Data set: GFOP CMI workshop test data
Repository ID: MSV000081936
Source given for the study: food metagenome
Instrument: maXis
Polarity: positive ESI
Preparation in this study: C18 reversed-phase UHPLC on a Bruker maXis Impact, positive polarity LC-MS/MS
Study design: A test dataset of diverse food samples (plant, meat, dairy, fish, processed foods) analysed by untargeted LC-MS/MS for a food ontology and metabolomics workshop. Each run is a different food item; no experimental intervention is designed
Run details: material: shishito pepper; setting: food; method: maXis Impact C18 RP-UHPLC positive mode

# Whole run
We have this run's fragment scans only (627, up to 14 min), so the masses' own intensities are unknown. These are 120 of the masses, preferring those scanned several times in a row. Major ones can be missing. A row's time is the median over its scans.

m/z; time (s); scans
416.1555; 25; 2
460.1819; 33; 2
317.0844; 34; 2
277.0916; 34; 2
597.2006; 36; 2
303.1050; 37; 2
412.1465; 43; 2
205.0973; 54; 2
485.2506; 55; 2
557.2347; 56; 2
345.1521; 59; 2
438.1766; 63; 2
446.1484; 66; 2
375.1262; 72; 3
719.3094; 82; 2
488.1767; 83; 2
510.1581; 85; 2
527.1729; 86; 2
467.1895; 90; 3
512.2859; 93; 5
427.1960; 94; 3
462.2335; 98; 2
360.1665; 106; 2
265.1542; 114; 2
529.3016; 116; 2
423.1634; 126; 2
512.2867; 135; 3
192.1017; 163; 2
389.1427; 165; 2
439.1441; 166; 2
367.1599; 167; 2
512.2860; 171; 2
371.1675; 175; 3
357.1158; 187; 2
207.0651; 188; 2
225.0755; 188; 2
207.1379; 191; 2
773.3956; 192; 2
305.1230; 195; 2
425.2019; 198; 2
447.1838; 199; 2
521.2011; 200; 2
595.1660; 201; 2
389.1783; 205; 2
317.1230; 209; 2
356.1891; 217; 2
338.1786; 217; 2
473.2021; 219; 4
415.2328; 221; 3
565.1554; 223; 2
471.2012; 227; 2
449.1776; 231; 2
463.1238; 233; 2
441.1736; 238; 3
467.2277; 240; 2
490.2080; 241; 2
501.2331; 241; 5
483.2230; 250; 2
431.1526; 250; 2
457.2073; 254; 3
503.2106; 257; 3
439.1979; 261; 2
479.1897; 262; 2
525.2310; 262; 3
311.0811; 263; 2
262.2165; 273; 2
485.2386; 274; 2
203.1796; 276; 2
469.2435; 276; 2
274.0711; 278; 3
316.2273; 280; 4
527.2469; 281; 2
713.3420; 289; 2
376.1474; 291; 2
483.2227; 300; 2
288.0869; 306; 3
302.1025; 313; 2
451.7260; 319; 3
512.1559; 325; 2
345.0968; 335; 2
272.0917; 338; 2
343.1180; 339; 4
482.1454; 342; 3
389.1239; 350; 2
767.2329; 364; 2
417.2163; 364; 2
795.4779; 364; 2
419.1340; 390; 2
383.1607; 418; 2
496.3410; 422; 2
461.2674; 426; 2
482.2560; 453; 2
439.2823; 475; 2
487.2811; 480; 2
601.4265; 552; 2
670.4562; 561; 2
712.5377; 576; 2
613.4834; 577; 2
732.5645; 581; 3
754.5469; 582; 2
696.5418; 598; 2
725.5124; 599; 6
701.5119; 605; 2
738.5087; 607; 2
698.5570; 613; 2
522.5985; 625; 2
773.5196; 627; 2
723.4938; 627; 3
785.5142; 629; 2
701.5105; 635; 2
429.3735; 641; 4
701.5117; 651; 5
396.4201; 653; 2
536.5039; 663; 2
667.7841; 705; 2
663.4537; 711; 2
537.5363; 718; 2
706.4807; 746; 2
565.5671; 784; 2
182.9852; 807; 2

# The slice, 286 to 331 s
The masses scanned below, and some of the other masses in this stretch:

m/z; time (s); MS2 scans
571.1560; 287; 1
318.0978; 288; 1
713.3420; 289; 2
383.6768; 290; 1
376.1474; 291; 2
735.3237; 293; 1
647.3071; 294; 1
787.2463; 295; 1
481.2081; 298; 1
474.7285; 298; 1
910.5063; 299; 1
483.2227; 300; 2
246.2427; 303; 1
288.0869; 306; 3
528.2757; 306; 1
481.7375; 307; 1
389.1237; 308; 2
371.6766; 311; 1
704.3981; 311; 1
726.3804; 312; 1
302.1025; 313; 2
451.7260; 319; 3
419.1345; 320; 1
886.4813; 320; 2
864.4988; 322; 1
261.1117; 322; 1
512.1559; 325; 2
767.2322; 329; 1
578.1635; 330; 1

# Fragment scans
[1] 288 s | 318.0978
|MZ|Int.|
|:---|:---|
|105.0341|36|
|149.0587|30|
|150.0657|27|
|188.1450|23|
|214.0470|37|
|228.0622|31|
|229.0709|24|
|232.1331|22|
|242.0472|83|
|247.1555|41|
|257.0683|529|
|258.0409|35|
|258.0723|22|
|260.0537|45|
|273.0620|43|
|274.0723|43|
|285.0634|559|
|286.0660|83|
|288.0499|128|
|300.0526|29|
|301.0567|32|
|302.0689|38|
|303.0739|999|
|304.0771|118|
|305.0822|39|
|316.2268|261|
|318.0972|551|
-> Likely formula C16H15NO6 ([M+H]+, ion C16H16NO6+). Class: Quinolines and derivatives.

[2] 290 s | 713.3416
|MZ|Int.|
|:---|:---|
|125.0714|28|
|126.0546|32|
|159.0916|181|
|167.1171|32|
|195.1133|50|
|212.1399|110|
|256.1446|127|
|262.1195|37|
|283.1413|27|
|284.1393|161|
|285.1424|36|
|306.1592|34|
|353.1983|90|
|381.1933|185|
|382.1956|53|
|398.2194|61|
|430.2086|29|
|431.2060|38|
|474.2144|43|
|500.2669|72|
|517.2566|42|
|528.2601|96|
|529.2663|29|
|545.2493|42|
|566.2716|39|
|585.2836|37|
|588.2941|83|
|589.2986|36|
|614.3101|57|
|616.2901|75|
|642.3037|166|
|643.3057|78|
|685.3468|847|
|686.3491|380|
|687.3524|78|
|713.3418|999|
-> Likely formula C37H44N8O7 ([M+H]+, ion C37H45N8O7+). Class: Carboxylic acids and derivatives.
Candidates for C37H44N8O7 [M+H]+, with the chance of each: 21% CC1NC(=O)CNC(=O)CNC(=O)C(Cc2ccccc2)NC(=O)C(Cc2c[nH]c3ccccc23)NC(=O)C2CCCN2C(=O)C2CCCN2C1=O (in silico); 79% other

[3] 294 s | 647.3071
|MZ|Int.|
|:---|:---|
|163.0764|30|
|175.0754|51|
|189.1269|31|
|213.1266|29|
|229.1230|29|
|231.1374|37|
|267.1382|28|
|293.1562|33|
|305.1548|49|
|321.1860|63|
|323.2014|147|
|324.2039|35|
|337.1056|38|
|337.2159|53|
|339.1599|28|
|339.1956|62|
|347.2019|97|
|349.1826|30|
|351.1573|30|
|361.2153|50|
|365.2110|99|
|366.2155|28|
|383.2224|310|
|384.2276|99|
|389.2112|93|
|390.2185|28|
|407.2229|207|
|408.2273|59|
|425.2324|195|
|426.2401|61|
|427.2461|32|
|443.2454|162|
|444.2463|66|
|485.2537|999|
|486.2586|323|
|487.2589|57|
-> Neutral losses: C6H10O5 to 485.2537, C12H20O10 to 323.2014.

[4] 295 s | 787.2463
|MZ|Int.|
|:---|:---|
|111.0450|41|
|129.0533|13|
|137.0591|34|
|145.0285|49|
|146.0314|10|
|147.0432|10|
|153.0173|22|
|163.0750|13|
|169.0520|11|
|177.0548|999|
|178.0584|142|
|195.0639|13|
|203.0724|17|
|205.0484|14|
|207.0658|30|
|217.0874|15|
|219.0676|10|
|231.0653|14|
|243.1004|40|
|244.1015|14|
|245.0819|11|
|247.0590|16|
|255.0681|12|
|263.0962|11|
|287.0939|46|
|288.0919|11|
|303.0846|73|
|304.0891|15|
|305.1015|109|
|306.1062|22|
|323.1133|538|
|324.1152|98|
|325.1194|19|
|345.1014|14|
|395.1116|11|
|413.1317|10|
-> Assigned ions: 323.1133 C16H19O7+, 305.1015 C16H17O6+, 177.0548 C10H9O3+. Ion formula C38H43O18+; adduct and structure open.

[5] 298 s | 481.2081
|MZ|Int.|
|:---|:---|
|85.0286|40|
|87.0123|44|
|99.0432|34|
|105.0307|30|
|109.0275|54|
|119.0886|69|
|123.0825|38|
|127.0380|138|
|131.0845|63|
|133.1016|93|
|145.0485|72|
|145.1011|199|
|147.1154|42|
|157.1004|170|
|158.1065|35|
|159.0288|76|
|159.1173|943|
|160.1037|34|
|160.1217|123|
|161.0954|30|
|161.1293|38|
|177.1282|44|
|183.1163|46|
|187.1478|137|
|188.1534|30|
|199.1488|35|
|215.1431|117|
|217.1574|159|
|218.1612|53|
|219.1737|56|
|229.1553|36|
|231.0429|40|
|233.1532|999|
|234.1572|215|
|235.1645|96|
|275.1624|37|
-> Peaks explained: 233.1532 C15H21O2+, 159.1173 C12H15+, 157.1004 C12H13+, 145.1011 C11H13+. Ion formula C24H33O10+; adduct and structure open.

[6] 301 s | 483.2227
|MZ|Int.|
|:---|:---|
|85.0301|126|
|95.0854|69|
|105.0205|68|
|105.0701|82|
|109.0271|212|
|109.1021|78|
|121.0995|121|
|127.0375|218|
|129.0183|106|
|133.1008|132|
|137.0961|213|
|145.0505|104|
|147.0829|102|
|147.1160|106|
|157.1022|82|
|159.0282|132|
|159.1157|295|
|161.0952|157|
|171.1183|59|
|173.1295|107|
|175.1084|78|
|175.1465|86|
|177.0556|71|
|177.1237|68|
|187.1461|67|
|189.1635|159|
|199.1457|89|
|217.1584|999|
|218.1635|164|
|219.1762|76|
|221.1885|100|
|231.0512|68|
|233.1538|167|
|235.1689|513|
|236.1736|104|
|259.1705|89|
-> Neutral losses: C12H20O10 to 159.1157. Small ions: 137.0961 C9H13O+, 133.1008 C10H13+, 105.0701 C8H9+, 95.0854 C7H11+.

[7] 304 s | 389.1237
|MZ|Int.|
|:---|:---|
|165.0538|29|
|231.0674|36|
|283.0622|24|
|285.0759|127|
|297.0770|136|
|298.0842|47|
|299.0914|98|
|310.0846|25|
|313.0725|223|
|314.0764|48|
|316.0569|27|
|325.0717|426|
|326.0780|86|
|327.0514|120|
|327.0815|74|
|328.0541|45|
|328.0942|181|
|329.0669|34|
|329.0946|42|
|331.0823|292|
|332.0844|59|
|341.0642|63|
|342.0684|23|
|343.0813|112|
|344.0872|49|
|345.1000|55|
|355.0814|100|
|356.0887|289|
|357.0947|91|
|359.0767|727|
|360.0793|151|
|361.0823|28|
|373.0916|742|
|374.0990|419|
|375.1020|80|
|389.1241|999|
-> [M+H]+ of C20H20O8. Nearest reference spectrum Artemetin, COc1ccc(-c2oc3cc(OC)c(OC)c(O)c3c(=O)c2OC)cc1OC; the fit is partial, so an isomer is as likely.

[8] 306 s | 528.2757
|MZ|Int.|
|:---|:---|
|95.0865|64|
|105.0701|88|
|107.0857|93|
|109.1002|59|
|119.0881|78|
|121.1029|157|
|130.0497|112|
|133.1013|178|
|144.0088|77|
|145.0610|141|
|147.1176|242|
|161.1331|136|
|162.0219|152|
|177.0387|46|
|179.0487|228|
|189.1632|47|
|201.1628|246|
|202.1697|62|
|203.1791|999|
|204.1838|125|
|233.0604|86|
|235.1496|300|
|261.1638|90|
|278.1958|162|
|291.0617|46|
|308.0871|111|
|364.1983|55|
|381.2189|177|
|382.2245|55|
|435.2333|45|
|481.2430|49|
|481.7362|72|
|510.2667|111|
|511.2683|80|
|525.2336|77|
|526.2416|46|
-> Assigned product ions: 203.1791 C15H23+, 147.1176 C11H15+, 133.1013 C10H13+. Likely formula C25H41N3O7S ([M+H]+, ion C25H42N3O7S+).

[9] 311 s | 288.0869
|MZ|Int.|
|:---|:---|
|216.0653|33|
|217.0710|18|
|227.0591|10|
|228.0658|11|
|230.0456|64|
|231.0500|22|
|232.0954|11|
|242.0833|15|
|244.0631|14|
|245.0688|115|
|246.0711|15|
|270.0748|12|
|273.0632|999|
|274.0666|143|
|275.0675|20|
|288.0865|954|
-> Likely formula C15H13NO5 ([M+H]+, ion C15H14NO5+).

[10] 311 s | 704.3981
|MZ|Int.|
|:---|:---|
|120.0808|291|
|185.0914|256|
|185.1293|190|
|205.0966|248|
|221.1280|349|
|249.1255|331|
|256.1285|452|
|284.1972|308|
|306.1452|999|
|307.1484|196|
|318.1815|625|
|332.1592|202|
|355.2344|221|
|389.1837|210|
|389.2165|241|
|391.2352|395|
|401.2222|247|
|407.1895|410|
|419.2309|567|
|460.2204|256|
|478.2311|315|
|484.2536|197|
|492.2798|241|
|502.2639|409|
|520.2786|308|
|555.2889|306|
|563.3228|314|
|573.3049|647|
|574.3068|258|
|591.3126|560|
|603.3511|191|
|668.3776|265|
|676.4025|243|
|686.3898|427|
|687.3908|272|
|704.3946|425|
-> Likely formula C34H53N7O9 ([M+H]+, ion C34H54N7O9+). Class: Carboxylic acids and derivatives.

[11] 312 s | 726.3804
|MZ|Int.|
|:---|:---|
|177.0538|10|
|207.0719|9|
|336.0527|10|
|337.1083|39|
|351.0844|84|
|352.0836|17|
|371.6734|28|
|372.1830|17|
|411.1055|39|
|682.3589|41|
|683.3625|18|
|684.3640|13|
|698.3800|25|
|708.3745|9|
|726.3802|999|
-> Comes out with scan 10, and together they fit one molecule, C34H53N7O9, as [M+H]+ there and [M+Na]+ here. That would make the ion C34H53N7NaO9+.

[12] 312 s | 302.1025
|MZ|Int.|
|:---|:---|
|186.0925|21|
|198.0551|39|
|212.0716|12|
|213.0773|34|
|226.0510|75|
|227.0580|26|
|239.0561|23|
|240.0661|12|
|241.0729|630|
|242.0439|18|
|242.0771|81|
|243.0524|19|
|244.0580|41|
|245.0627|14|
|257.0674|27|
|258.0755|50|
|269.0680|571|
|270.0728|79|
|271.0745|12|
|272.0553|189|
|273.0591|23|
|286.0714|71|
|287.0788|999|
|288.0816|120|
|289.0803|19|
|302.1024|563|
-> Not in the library, but it fragments like 2-hydroxy-1,3-dimethoxy-10-methylacridin-9-one (COc1cc2c(c(OC)c1O)c(=O)c1ccccc1n2C) offset by +15.9949 = +O. Likely C16H15NO5, observed as [M+H]+. Reads as an extra oxygen (hydroxylated or oxidized form). The link is tentative.

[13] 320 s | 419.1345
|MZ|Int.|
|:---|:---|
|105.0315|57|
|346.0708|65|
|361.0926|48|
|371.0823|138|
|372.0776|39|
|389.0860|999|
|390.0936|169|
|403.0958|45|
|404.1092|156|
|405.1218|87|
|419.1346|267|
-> Assigned ions: 389.0860 C19H17O9+, 361.0926 C18H17O8+. Tentatively 7-Hydroxy-3,3',4',5,6,8-hexamethoxyflavone, COc1ccc(-c2oc3c(OC)c(O)c(OC)c(OC)c3c(=O)c2OC)cc1OC or a related isomer (C21H22O9, [M+H]+). Class: Flavonoids.

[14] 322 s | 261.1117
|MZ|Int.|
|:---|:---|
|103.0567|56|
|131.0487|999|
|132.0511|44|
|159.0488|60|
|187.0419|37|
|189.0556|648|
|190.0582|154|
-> Assigned ions: 189.0556 C11H9O3+, 131.0487 C9H7O+. Likely formula C15H16O4 ([M+H]+, ion C15H17O4+). Class: Coumarins and derivatives.
Candidates, with the chance of each: 13% Meranzin, COc1ccc2ccc(=O)oc2c1CC(O)C(C)(C)O as [M+H-H2O]+; 9% Isomeranzin, COc1ccc2ccc(=O)oc2c1CC(=O)C(C)C as [M+H]+; 8% Meranzin, COc1ccc2ccc(=O)oc2c1CC1OC1(C)C as [M+H]+; 70% other

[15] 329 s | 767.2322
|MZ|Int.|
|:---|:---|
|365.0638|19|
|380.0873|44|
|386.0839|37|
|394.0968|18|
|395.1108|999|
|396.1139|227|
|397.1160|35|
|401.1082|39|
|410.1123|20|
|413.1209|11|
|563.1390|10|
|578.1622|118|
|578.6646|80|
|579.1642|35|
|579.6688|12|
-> Ion formula C40H40NaO14+; adduct and structure open. Class: Flavonoids.

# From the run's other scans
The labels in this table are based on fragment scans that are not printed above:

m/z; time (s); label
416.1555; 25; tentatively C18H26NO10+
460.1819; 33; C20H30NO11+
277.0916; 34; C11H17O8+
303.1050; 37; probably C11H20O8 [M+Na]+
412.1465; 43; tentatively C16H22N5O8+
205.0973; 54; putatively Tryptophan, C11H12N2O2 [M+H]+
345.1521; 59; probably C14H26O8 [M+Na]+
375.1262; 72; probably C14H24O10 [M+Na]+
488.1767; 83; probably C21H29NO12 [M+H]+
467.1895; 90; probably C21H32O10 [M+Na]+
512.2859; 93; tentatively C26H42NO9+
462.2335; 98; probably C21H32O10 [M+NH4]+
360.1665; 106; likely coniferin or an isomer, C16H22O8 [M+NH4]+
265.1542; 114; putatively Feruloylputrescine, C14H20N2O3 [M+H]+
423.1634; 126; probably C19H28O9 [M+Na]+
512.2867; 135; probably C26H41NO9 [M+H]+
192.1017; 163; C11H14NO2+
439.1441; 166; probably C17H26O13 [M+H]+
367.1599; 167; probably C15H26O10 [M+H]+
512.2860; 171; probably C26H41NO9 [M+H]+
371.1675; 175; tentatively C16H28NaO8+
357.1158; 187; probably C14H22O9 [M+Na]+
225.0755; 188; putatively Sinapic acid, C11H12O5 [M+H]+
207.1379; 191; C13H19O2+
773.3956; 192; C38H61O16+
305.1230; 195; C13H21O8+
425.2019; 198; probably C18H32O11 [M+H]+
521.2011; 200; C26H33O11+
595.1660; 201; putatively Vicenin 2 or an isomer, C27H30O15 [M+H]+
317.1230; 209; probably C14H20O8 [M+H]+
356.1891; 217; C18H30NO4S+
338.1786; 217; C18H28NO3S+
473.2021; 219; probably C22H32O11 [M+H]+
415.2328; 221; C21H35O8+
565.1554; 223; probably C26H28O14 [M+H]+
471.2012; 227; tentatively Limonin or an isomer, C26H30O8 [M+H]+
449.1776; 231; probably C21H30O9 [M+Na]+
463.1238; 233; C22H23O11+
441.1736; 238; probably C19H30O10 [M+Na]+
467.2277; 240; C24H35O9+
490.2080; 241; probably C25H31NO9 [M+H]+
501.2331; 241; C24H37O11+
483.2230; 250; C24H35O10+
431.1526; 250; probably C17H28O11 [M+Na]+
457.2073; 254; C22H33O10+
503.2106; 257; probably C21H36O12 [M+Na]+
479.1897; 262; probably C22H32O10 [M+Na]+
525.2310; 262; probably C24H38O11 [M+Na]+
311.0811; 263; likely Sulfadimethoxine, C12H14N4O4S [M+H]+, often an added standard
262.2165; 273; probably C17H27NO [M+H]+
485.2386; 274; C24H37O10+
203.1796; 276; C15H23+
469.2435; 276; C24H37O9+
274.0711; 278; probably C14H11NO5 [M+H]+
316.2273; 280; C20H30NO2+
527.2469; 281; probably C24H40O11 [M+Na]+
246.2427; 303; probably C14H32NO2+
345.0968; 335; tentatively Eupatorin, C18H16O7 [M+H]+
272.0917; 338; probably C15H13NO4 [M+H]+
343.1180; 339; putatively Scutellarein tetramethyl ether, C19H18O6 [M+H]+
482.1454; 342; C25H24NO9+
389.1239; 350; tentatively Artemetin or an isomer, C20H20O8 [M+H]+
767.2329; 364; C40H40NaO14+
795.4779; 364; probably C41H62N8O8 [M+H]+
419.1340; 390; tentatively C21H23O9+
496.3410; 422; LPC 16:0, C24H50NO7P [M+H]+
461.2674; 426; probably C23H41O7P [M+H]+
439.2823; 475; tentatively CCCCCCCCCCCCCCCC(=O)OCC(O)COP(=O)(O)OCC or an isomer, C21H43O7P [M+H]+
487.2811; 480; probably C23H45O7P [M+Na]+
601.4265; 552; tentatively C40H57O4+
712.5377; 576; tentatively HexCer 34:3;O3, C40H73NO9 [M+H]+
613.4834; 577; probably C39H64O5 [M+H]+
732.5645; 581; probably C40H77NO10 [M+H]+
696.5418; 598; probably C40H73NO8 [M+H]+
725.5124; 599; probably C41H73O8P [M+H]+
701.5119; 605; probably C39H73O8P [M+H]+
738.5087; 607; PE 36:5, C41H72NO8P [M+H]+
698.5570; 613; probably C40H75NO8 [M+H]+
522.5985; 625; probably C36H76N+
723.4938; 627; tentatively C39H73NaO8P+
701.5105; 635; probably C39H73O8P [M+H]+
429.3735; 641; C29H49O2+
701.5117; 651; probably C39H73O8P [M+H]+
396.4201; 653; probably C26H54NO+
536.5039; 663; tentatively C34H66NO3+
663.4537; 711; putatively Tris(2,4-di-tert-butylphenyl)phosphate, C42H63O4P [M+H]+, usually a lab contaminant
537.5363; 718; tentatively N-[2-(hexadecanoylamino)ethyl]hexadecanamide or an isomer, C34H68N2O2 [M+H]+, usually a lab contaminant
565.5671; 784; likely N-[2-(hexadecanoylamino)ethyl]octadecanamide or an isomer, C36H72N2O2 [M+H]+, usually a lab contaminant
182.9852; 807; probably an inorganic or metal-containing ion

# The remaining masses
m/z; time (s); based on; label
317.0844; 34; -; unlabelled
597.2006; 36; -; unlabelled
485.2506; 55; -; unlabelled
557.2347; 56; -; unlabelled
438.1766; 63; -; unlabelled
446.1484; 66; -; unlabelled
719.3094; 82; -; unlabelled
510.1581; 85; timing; probably [M+Na]+ of the molecule that gives 488.1767 (C21H29NO12)
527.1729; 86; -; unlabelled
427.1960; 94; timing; probably [M+H-H2O]+ of the molecule that gives 462.2335 (C21H32O10)
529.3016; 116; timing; probably [2M+H]+ of the molecule that gives 265.1542 (putatively Feruloylputrescine)
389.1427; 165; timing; probably [M+Na]+ of the molecule that gives 367.1599 (C15H26O10)
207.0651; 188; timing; probably [M+H-H2O]+ of the molecule that gives 225.0755 (putatively Sinapic acid)
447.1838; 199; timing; probably [M+Na]+ of the molecule that gives 425.2019 (C18H32O11)
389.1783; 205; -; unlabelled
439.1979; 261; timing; probably [M+H-H2O]+ of the molecule that gives 479.1897 (C22H32O10)
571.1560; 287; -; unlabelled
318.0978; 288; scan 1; probably C16H15NO6 [M+H]+
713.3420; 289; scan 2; probably C37H44N8O7 [M+H]+
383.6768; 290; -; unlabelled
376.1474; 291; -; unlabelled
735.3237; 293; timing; probably [M+Na]+ of the molecule that gives 713.3420 (C37H44N8O7)
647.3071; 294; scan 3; unlabelled
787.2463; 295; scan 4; C38H43O18+
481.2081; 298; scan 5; C24H33O10+
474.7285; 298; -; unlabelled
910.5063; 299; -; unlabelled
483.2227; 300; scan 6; unlabelled
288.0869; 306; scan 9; probably C15H13NO5 [M+H]+
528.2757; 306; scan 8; probably C25H41N3O7S [M+H]+
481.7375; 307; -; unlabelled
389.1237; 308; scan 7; tentatively Artemetin or an isomer, C20H20O8 [M+H]+
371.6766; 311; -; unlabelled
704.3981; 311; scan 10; probably C34H53N7O9 [M+H]+
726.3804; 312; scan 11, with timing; probably [M+Na]+ of the molecule that gives 704.3981 (C34H53N7O9)
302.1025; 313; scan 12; probably C16H15NO5 [M+H]+
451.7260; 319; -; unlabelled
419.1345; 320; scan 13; tentatively 7-Hydroxy-3,3',4',5,6,8-hexamethoxyflavone or an isomer, C21H22O9 [M+H]+
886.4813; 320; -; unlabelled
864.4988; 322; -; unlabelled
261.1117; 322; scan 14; probably C15H16O4 [M+H]+
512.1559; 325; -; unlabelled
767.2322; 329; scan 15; C40H40NaO14+
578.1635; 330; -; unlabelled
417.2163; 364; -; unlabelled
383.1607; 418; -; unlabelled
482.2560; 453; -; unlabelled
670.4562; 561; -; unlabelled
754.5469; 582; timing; probably [M+Na]+ of the molecule that gives 732.5645 (C40H77NO10)
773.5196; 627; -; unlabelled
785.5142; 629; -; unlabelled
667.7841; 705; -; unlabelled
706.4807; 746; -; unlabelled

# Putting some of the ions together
- At 83 s, 2 masses probably come from one molecule, C21H29NO12: 488.1767 [M+H]+ and 510.1581 [M+Na]+.
- At 98 s, 2 masses probably come from one molecule, C21H32O10: 462.2335 [M+NH4]+ and 427.1960 [M+H-H2O]+.
- At 114 s, 2 masses probably come from one molecule, putatively Feruloylputrescine (C14H20N2O3): 265.1542 [M+H]+ and 529.3016 [2M+H]+.
- At 167 s, 2 masses probably come from one molecule, C15H26O10: 367.1599 [M+H]+ and 389.1427 [M+Na]+.
- At 188 s, 2 masses probably come from one molecule, putatively Sinapic acid (C11H12O5): 225.0755 [M+H]+ and 207.0651 [M+H-H2O]+.
- At 198 s, 2 masses probably come from one molecule, C18H32O11: 425.2019 [M+H]+ and 447.1838 [M+Na]+.
- At 262 s, 2 masses probably come from one molecule, C22H32O10: 479.1897 [M+Na]+ and 439.1979 [M+H-H2O]+.
- At 289 s, 2 masses probably come from one molecule, C37H44N8O7: 713.3420 [M+H]+ and 735.3237 [M+Na]+.
- At 311 s, 2 masses probably come from one molecule, C34H53N7O9: 704.3981 [M+H]+ and 726.3804 [M+Na]+.
- At 581 s, 2 masses probably come from one molecule, C40H77NO10: 732.5645 [M+H]+ and 754.5469 [M+Na]+.